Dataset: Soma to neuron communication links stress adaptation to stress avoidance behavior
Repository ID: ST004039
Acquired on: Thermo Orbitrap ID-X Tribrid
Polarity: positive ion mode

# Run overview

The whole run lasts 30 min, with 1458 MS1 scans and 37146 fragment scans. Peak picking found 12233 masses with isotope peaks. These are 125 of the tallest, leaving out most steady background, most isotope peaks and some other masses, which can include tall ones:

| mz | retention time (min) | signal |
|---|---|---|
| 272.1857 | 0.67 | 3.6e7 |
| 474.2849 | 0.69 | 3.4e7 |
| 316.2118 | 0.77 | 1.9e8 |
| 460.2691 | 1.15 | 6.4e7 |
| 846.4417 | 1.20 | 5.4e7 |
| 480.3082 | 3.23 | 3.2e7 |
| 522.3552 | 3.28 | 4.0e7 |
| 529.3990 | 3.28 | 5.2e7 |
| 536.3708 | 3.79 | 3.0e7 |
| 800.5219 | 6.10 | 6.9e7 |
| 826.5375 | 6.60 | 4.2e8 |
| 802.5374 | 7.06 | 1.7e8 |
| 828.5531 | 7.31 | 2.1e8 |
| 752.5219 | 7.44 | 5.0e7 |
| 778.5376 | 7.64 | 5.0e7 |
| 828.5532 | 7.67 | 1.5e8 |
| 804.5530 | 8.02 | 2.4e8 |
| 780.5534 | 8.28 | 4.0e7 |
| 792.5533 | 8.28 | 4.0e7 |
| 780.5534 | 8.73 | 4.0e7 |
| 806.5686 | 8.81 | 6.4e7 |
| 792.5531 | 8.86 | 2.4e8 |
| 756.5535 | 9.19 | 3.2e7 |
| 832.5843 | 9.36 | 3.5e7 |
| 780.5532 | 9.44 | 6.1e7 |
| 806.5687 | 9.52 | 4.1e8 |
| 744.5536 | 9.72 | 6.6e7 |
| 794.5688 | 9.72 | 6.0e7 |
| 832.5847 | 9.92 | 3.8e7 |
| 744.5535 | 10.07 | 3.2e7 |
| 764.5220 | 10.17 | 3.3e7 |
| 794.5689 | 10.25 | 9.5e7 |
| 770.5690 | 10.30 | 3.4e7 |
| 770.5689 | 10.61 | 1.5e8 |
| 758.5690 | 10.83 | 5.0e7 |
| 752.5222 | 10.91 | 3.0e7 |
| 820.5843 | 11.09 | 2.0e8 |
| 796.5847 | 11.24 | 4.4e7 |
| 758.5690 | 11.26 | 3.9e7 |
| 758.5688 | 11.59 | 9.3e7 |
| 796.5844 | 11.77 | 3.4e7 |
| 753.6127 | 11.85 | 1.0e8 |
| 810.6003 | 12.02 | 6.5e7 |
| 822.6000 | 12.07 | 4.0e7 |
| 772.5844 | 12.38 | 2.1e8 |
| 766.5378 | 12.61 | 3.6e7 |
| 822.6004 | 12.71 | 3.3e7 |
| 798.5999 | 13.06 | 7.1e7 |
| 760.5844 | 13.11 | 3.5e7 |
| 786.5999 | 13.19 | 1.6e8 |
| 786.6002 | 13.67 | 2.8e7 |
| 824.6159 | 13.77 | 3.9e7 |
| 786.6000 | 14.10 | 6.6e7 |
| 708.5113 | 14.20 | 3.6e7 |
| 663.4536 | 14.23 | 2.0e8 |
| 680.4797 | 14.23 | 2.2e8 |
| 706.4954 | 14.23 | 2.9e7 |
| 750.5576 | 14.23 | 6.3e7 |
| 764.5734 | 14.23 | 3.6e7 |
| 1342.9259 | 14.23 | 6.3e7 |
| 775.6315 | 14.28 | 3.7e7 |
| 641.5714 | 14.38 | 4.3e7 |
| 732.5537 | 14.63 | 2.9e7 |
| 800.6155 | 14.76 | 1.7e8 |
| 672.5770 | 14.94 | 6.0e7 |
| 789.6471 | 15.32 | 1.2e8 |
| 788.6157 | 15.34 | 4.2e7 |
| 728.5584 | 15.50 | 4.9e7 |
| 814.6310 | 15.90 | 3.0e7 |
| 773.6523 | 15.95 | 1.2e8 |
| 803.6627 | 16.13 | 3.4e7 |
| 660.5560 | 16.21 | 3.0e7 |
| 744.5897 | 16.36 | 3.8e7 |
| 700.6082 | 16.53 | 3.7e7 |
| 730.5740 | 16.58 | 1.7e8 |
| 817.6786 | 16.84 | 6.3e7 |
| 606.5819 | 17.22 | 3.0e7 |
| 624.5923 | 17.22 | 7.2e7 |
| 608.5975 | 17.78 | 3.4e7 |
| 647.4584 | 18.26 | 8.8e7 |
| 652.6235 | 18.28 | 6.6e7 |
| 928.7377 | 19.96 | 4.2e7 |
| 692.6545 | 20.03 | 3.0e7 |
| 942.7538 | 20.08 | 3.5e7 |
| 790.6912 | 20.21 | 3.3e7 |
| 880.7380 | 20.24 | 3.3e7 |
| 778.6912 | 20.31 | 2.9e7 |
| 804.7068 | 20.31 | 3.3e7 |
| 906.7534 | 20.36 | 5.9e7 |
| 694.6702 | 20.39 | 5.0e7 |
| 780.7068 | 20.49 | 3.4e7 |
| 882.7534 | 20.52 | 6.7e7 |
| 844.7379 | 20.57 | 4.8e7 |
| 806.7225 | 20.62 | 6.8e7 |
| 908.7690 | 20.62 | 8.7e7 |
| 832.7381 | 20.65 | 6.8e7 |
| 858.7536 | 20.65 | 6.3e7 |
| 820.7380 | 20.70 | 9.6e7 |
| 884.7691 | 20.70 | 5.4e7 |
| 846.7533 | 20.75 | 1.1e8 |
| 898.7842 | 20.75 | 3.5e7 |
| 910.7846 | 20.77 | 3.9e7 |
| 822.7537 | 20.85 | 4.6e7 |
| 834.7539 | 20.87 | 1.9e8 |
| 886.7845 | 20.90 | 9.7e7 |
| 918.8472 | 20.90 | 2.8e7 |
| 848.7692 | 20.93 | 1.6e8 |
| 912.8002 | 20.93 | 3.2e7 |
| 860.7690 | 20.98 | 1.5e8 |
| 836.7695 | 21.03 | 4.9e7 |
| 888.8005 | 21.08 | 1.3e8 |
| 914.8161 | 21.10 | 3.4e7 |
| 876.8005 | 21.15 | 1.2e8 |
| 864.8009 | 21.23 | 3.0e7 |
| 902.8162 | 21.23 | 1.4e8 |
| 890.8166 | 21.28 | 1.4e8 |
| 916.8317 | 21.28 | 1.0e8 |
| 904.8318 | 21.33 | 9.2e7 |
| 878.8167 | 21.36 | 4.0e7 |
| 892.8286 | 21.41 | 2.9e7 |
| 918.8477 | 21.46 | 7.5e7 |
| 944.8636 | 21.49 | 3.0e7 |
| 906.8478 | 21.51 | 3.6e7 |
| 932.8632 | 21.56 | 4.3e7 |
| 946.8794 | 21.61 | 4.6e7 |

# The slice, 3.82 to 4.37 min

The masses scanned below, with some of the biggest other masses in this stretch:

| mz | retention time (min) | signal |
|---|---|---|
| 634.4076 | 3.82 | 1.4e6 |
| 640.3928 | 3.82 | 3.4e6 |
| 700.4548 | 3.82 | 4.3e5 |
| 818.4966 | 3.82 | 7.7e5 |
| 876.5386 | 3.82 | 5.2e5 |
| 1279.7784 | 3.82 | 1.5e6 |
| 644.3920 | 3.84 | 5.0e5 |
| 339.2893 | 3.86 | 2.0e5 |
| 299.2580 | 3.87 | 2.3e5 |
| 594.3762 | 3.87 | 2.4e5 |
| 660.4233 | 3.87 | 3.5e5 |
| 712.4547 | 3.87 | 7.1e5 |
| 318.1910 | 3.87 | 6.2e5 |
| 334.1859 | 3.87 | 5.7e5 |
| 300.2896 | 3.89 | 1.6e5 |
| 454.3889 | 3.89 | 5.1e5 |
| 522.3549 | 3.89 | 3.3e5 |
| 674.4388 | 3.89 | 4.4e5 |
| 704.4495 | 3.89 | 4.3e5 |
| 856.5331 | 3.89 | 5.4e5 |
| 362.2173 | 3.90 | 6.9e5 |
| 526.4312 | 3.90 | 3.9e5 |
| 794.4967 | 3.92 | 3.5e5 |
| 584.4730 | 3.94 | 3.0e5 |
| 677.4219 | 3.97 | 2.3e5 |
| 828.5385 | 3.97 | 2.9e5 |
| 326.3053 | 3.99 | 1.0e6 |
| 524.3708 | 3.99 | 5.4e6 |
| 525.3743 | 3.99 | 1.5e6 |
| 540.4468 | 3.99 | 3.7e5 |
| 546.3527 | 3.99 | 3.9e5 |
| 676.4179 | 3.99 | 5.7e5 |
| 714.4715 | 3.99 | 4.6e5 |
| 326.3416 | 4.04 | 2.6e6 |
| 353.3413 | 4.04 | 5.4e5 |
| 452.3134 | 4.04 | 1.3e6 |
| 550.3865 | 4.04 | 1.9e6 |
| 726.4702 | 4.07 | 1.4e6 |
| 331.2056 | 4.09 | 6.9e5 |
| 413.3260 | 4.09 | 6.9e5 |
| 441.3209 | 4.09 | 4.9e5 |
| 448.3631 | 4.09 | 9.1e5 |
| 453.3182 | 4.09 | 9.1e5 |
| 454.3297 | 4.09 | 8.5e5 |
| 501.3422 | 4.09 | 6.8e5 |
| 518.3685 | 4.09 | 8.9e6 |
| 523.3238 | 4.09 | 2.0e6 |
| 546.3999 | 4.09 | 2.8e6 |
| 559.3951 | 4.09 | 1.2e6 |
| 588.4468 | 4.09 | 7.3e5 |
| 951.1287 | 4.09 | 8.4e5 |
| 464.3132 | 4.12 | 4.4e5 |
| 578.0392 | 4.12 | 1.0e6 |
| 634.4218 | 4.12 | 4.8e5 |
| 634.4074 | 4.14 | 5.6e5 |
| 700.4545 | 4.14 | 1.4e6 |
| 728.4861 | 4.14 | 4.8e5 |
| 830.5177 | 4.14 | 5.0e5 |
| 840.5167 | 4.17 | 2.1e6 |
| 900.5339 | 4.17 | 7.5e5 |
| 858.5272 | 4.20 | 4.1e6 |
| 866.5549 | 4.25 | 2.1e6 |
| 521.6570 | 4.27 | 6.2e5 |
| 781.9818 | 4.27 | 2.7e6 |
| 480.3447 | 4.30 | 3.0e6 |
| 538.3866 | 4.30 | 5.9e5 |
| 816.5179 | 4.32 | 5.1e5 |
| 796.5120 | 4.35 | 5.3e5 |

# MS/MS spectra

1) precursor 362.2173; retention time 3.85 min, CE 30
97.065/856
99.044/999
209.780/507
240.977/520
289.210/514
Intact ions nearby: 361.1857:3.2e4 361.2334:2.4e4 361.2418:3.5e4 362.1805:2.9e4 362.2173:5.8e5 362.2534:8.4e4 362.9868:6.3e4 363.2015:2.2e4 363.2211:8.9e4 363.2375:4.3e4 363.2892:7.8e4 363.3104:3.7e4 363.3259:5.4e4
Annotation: Composition C17H32NO7+; not identified further. This scan alone may not settle the call. Confidence 0.90.
Peak formulas, by exact mass: 97.065: C6H9O+; 99.044: C5H7O2+
Structure candidates for C17H28O7 [M+NH4]+, most likely first: [6-oxo-6-(2-prop-2-enoyloxyethoxy)hexyl] 6-hydroxyhexanoate, C=CC(=O)OCCOC(=O)CCCCCOC(=O)CCCCCO: 21%; none of these: 79%

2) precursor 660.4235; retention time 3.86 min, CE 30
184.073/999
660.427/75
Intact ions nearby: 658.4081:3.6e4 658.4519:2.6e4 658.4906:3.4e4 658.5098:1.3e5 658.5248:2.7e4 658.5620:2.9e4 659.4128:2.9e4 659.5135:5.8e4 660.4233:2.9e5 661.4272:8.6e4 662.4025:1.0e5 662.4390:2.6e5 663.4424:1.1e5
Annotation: Tentatively the lipid PS 28:1 (C34H64NO10P, [M+H-H2O]+). This scan alone may not settle the call. Confidence 0.65.
Peak formulas, by exact mass: 184.073: C5H15NO4P+; 660.427: C34H63NO9P+ precursor

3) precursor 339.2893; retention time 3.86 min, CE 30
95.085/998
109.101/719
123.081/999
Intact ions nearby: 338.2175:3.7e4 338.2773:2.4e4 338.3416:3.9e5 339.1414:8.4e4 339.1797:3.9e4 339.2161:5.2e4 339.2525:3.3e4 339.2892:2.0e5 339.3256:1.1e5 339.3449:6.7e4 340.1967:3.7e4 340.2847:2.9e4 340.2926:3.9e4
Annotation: Composition C21H39O3+; not identified further. May be an in-source fragment. Confidence 0.96.
Peak formulas, by exact mass: 95.085: C7H11+; 109.101: C8H13+; 123.081: C8H11O+

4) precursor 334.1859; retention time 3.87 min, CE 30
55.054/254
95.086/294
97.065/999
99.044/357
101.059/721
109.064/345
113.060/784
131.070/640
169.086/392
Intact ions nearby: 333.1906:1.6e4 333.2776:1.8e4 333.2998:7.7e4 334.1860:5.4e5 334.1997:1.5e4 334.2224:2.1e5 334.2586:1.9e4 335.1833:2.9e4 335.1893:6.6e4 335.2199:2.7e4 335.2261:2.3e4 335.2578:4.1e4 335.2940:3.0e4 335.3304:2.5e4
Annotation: Composition C15H28NO7+; not identified further. Confidence 0.97.
Peak formulas, by exact mass: 55.054: C4H7+; 95.086: C7H11+; 97.065: C6H9O+; 99.044: C5H7O2+; 101.059: C5H9O2+; 109.064: C7H9O+; 113.060: C6H9O2+; 131.070: C6H11O3+; 169.086: C9H13O3+

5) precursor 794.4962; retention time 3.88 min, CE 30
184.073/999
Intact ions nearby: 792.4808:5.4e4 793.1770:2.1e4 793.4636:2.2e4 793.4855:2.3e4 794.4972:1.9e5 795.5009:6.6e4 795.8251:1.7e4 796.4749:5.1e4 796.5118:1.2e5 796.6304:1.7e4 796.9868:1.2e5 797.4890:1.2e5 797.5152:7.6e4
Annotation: Likely the lipid PS 37:6 (C43H72NO10P, [M+H]+). Confidence 0.70.
Peak formulas, by exact mass: 184.073: C5H15NO4P+

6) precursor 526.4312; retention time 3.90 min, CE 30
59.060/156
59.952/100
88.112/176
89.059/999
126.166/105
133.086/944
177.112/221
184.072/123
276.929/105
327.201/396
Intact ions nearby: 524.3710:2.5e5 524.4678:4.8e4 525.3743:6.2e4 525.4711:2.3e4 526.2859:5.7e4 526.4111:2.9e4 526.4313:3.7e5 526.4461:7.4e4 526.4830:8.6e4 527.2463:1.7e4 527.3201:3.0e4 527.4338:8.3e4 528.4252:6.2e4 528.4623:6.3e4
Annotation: Ion C27H60NO8+, likely [M+NH4]+ of C27H56O8; structure open. Confidence 0.95. Class: Organooxygen compounds.
Peak formulas, by exact mass: 327.201: C14H31O8+
Structure candidates for C27H56O8 [M+NH4]+, most likely first: CCCCCCCCCCCCCOCCOCCOCCOCCOCCOCCOCCO: 19%; CCCCCCCCCCCC(C)OCCOCCOCCOCCOCCOCCOCCO (in silico): 10%; none of these: 71%

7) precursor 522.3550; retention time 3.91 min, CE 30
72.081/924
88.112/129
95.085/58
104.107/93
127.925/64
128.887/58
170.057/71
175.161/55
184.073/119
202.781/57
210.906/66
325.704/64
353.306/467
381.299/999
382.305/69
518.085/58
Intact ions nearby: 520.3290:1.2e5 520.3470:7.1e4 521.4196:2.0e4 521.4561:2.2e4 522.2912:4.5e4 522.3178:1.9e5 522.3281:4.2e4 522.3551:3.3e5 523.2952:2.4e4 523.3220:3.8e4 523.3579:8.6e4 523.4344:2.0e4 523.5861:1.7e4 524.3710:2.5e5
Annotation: Best ion formula, uncertain: C26H53NO7P+. Confidence 0.62.
Peak formulas, by exact mass: 72.081: C4H10N+; 88.112: C5H14N+; 95.085: C7H11+; 104.107: C5H14NO+; 170.057: C4H13NO4P+; 184.073: C5H15NO4P+; 353.306: C25H39N+•; 381.299: C23H41O4+

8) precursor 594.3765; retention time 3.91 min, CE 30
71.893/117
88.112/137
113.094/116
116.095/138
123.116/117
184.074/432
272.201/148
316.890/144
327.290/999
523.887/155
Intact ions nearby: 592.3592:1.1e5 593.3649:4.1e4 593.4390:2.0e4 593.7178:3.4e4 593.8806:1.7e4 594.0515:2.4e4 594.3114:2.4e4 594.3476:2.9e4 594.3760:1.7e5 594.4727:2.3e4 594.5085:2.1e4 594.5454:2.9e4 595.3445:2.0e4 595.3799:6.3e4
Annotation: Composition C29H57NO9P+; not identified further. This scan alone may not settle the call. The spectrum may be mixed.

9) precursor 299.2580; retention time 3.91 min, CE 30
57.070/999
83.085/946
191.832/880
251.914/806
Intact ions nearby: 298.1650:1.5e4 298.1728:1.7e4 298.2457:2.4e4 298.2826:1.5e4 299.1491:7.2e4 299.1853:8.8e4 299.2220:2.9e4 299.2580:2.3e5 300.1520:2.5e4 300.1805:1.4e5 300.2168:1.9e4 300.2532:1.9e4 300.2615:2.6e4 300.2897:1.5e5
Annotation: Composition C18H35O3+; not identified further. Confidence 0.92.
Peak formulas, by exact mass: 57.070: C4H9+; 83.085: C6H11+

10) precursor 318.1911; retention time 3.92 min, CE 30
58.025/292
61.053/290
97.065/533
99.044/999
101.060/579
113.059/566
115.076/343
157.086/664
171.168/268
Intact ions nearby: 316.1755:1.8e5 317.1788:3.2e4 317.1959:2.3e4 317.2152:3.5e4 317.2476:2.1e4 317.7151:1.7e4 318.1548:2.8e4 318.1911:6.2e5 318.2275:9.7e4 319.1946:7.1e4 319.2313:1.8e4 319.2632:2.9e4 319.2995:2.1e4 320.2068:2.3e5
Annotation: Composition C15H28NO6+; not identified further. Confidence 0.99.
Peak formulas, by exact mass: 97.065: C6H9O+; 99.044: C5H7O2+; 101.060: C5H9O2+; 113.059: C6H9O2+; 157.086: C8H13O3+

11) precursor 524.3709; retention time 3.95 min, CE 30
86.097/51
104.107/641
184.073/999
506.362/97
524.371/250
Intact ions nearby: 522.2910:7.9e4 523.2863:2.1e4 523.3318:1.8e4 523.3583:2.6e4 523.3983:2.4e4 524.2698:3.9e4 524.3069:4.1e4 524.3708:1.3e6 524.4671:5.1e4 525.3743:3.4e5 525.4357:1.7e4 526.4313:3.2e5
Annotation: lysophosphatidylcholine; LPC 18:0; C26H54NO7P; [M+H]+.
Peak formulas, by exact mass: 86.097: C5H12N+; 104.107: C5H14NO+; 184.073: C5H15NO4P+; 524.371: C26H55NO7P+ precursor

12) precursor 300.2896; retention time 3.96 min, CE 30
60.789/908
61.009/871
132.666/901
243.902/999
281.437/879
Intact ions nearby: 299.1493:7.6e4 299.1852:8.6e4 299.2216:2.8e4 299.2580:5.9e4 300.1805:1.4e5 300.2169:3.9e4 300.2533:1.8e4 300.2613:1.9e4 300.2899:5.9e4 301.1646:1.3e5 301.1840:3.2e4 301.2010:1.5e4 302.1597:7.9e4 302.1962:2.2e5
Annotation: Composition C18H38NO2+; not identified further. This scan alone may not settle the call. Much of the strong signal is not assigned to this ion. The spectrum may be mixed.

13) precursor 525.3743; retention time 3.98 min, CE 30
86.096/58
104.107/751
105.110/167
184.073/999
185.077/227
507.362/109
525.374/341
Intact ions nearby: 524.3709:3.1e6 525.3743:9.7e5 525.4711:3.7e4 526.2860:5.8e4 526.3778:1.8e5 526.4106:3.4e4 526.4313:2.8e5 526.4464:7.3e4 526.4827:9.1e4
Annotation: Composition C26H55NO7P+; not identified further. Confidence 0.98. Class: Glycerophospholipids. What was isolated is the M+1 isotope of that ion.

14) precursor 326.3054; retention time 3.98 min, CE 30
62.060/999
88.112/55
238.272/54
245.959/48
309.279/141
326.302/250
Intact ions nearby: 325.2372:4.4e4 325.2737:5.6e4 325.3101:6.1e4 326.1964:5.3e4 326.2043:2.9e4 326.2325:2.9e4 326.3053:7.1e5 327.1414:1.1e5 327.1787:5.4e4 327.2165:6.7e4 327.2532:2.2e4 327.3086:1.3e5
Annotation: Fragments are those of a N-acylethanolamine. Mass fits NAE 18:1, C20H39NO2, as [M+H]+.
Peak formulas, by exact mass: 62.060: C2H8NO+; 88.112: C5H14N+; 309.279: C20H37O2+ loss of NH3; 326.302: C20H40NO2+ precursor

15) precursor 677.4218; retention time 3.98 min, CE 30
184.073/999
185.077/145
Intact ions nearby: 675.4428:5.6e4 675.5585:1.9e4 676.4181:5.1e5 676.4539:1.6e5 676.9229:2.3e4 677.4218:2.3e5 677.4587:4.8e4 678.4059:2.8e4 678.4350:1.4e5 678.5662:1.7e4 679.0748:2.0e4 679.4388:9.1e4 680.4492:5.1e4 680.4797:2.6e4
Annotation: Likely the lipid PC 26:3;O2 (C34H62NO10P, [M+H]+). What was isolated is the M+1 isotope of that ion. Confidence 0.81.

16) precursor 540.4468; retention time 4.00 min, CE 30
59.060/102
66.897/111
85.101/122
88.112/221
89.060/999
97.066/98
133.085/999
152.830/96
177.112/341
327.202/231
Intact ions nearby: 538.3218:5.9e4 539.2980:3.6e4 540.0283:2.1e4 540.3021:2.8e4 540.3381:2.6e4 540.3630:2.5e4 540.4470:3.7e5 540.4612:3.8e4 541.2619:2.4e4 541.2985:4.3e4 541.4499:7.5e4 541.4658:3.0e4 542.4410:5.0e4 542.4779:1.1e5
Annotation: Composition C28H62NO8+; not identified further. Confidence 0.98. Class: Organooxygen compounds.
Peak formulas, by exact mass: 85.101: C6H13+

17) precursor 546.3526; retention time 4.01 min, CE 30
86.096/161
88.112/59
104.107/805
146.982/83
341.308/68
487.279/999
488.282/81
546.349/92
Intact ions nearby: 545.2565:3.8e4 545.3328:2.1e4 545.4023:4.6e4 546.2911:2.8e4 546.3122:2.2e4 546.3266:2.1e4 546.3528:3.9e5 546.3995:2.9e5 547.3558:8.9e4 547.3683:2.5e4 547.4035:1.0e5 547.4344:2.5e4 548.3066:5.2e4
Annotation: Comes out with scan 11, and together they fit one molecule, C26H54NO7P, as [M+H]+ there and [M+Na]+ here. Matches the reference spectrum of LPC 18:0: C26H54NO7P, ion [M+Na]+. Class: lysophosphatidylcholine.
Peak formulas, by exact mass: 86.096: C5H12N+; 104.107: C5H14NO+; 487.279: C23H45NaO7P+ loss of C3H9N; 546.349: C26H54NNaO7P+ precursor

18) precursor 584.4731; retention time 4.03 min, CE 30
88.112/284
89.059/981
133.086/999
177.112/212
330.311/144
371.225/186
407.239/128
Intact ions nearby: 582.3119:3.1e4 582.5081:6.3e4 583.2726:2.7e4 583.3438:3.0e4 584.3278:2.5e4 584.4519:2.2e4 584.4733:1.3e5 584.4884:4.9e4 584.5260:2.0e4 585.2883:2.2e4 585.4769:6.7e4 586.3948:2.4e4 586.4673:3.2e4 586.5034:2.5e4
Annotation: Composition C30H66NO9+; not identified further. Confidence 0.97. Class: Organooxygen compounds.
Peak formulas, by exact mass: 89.059: C4H9O2+; 133.086: C6H13O3+; 177.112: C8H17O4+

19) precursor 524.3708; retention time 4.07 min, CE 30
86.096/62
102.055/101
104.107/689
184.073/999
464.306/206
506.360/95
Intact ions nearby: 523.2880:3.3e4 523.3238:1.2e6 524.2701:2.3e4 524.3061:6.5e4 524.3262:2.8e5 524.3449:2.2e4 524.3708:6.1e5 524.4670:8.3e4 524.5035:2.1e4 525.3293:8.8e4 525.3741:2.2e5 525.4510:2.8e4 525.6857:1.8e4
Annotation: Level 3: LPC 18:0 | C26H54NO7P | [M+H]+.
Peak formulas, by exact mass: 86.096: C5H12N+; 102.055: C4H8NO2+; 104.107: C5H14NO+; 184.073: C5H15NO4P+; 506.360: C26H53NO6P+ loss of H2O

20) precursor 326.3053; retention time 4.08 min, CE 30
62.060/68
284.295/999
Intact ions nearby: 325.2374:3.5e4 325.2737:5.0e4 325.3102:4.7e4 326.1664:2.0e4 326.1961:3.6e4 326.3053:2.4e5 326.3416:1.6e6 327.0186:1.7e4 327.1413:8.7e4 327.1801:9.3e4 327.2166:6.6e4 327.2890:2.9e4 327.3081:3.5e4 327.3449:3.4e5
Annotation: Composition C20H40NO2+; not identified further. Confidence 0.99.
Peak formulas, by exact mass: 62.060: C2H8NO+; 284.295: C18H38NO+ loss of C2H2O

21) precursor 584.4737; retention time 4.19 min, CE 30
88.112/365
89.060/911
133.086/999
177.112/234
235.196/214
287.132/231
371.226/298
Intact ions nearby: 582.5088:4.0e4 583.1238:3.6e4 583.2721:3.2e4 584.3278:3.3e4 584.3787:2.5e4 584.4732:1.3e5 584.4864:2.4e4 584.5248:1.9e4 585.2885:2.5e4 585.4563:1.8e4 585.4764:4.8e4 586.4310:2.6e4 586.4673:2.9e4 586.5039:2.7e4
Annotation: Composition C30H66NO9+; not identified further. Confidence 0.97. Class: Organooxygen compounds.
Peak formulas, by exact mass: 89.060: C4H9O2+; 133.086: C6H13O3+; 177.112: C8H17O4+; 287.132: C10H23O9+; 371.226: C16H35O9+

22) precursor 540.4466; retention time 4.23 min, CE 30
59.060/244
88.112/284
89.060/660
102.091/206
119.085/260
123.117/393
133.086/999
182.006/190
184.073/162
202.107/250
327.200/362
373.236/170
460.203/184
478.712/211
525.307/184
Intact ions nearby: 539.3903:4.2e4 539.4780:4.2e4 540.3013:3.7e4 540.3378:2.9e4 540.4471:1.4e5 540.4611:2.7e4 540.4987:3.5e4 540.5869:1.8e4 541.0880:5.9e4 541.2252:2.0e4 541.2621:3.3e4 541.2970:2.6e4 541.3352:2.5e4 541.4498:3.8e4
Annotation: Composition C28H62NO8+; not identified further. Confidence 0.97. Class: Organooxygen compounds. This scan alone may not settle the call. The spectrum may be mixed.
Peak formulas, by exact mass: 119.085: C9H11+; 123.117: C9H15+; 202.107: C9H16NO4+; 327.200: C14H31O8+

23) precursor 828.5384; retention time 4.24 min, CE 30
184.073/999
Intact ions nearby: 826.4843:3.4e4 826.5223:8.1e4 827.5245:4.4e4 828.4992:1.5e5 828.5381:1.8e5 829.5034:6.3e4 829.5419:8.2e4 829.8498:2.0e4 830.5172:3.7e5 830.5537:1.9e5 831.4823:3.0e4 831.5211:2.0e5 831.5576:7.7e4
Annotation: [M+H]+ of C44H78NO11P; a weak lead is CCCCCC=CCC1C(=CC2OC2CCCC(=O)OC(COC(=O)CCCCCCCCCCCCCCC)COP(=O)([O-])OCC[N+](C)(C)C)C(=O)CC1O or something close to it. Confidence 0.50. Class: Glycerophospholipids.
Peak formulas, by exact mass: 184.073: C5H15NO4P+
Structure candidates for C44H78NO11P [M+H]+, most likely first: CCCCCC=CCC1C(=CC2OC2CCCC(=O)OC(COC(=O)CCCCCCCCCCCCCCC)COP(=O)([O-])OCC[N+](C)(C)C)C(=O)CC1O: 41%; CCCCCCC=CCCCCCCCC(=O)OCC(COP(=O)([O-])OCC[N+](C)(C)C)OC(=O)CCCC=CCC1C(=O)CC(O)C1C=CC(O)CCCCC: 3%; none of these: 56%

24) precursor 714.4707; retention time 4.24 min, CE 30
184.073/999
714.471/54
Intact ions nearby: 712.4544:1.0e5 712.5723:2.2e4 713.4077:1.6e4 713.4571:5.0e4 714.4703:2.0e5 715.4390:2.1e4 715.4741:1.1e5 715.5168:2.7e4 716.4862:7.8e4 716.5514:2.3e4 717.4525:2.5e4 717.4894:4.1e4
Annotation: Likely the lipid PS 32:2 (C38H70NO10P, [M+H-H2O]+). This scan alone may not settle the call. Confidence 0.70.
Peak formulas, by exact mass: 184.073: C5H15NO4P+; 714.471: C38H69NO9P+ precursor

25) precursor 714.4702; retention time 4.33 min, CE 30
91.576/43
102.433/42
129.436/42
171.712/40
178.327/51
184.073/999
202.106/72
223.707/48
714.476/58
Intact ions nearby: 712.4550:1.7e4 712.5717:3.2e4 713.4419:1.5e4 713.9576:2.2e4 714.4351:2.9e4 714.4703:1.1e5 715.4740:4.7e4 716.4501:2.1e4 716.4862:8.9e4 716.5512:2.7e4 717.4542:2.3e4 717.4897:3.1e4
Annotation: Tentatively the lipid PS O-32:4 (C38H68NO9P, [M+H]+). Confidence 0.65.
Peak formulas, by exact mass: 184.073: C5H15NO4P+; 202.106: C9H16NO4+; 714.476: C38H69NO9P+ precursor

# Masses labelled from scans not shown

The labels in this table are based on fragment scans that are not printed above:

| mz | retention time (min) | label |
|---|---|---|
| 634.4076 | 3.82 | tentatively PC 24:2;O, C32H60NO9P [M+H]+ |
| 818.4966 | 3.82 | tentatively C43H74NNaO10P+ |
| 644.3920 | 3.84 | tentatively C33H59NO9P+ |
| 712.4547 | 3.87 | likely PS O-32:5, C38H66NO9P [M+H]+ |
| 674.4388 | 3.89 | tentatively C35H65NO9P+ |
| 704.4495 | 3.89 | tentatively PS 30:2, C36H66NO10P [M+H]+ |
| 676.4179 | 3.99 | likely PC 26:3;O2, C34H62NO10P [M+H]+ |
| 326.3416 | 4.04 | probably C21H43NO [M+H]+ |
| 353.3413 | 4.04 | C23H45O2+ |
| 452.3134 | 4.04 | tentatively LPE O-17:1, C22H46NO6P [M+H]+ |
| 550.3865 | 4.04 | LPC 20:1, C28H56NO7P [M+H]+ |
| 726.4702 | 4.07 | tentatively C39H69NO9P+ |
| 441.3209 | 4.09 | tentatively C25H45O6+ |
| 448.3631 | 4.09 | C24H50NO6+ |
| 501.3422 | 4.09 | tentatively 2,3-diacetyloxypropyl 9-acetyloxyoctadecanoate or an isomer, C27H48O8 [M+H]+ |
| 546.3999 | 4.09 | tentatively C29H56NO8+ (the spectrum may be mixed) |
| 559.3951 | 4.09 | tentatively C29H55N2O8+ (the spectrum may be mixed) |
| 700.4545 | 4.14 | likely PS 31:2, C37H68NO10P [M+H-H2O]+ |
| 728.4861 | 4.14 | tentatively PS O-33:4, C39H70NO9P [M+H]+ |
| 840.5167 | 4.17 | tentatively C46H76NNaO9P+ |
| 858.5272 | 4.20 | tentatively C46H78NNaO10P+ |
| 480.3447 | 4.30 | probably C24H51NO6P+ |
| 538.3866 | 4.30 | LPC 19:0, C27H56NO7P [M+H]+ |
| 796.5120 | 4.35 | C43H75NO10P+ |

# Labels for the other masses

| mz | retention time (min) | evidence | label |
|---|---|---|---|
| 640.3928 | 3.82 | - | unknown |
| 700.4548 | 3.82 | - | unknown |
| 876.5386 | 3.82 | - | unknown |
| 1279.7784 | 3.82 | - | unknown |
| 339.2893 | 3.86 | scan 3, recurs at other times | C21H39O3+ (perhaps background, or a peak's tail) |
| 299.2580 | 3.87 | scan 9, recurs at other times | C18H35O3+ (perhaps background, or a peak's tail) |
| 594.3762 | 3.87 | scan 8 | probably C29H57NO9P+ (the spectrum may be mixed) |
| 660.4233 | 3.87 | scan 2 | tentatively PS 28:1, C34H64NO10P [M+H-H2O]+ |
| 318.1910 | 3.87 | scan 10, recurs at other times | C15H28NO6+ (perhaps background, or a peak's tail) |
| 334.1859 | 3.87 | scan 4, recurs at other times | C15H28NO7+ (perhaps background, or a peak's tail) |
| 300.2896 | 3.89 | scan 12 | probably C18H38NO2+ (the spectrum may be mixed) |
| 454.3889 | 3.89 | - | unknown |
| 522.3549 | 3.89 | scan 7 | tentatively C26H53NO7P+ |
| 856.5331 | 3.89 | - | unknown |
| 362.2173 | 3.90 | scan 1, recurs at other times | probably C17H32NO7+ (perhaps background, or a peak's tail) |
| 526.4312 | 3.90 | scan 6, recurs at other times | probably C27H56O8 [M+NH4]+ (perhaps background, or a peak's tail) |
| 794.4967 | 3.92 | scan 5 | likely PS 37:6, C43H72NO10P [M+H]+ |
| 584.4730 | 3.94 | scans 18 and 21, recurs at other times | C30H66NO9+ (perhaps background, or a peak's tail) |
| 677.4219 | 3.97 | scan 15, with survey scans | probably an isotope peak of 676.4179 |
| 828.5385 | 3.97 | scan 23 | tentatively CCCCCC=CCC1C(=CC2OC2CCCC(=O)OC(COC(=O)CCCCCCCCCCCCCCC)COP(=O)([O-])OCC[N+](C)(C)C)C(=O)CC1O or an isomer, C44H78NO11P [M+H]+ |
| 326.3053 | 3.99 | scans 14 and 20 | NAE 18:1, C20H39NO2 [M+H]+ |
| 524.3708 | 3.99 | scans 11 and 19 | LPC 18:0, C26H54NO7P [M+H]+ |
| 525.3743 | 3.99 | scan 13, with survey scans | probably an isotope peak of 524.3708 |
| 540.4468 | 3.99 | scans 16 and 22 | C28H62NO8+ |
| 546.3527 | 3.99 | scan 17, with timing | probably [M+Na]+ of the molecule that gives 524.3708 (LPC 18:0) |
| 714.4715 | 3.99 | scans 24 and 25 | likely PS 32:2, C38H70NO10P [M+H-H2O]+ |
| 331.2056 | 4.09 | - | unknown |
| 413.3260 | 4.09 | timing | probably [M+H-H2O]+ of the molecule that gives 448.3631 (C24H46O6) |
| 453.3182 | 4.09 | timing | probably [M+Na]+ of the molecule that gives 448.3631 (C24H46O6) |
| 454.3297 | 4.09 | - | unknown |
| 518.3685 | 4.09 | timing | probably [M+NH4]+ of the molecule that gives 501.3422 (C27H48O8) |
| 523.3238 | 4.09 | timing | probably [M+Na]+ of the molecule that gives 501.3422 (C27H48O8) |
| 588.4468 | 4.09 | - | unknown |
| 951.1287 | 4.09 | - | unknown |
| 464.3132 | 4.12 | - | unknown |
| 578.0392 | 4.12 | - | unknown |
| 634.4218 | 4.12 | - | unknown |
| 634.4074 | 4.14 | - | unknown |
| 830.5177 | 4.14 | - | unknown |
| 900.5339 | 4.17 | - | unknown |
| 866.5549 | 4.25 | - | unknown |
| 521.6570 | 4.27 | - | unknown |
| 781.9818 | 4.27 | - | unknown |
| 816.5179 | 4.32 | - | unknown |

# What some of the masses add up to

- At 3.99 min, 2 masses probably come from one molecule, LPC 18:0 (C26H54NO7P): 524.3708 [M+H]+ and 546.3527 [M+Na]+.
- At 4.09 min, 3 masses probably come from one molecule, tentatively 2,3-diacetyloxypropyl 9-acetyloxyoctadecanoate or an isomer (C27H48O8): 501.3422 [M+H]+, 523.3238 [M+Na]+ and 518.3685 [M+NH4]+.
- At 4.09 min, 3 masses probably come from one molecule, C24H46O6: 448.3631 [M+NH4]+, 453.3182 [M+Na]+ and 413.3260 [M+H-H2O]+.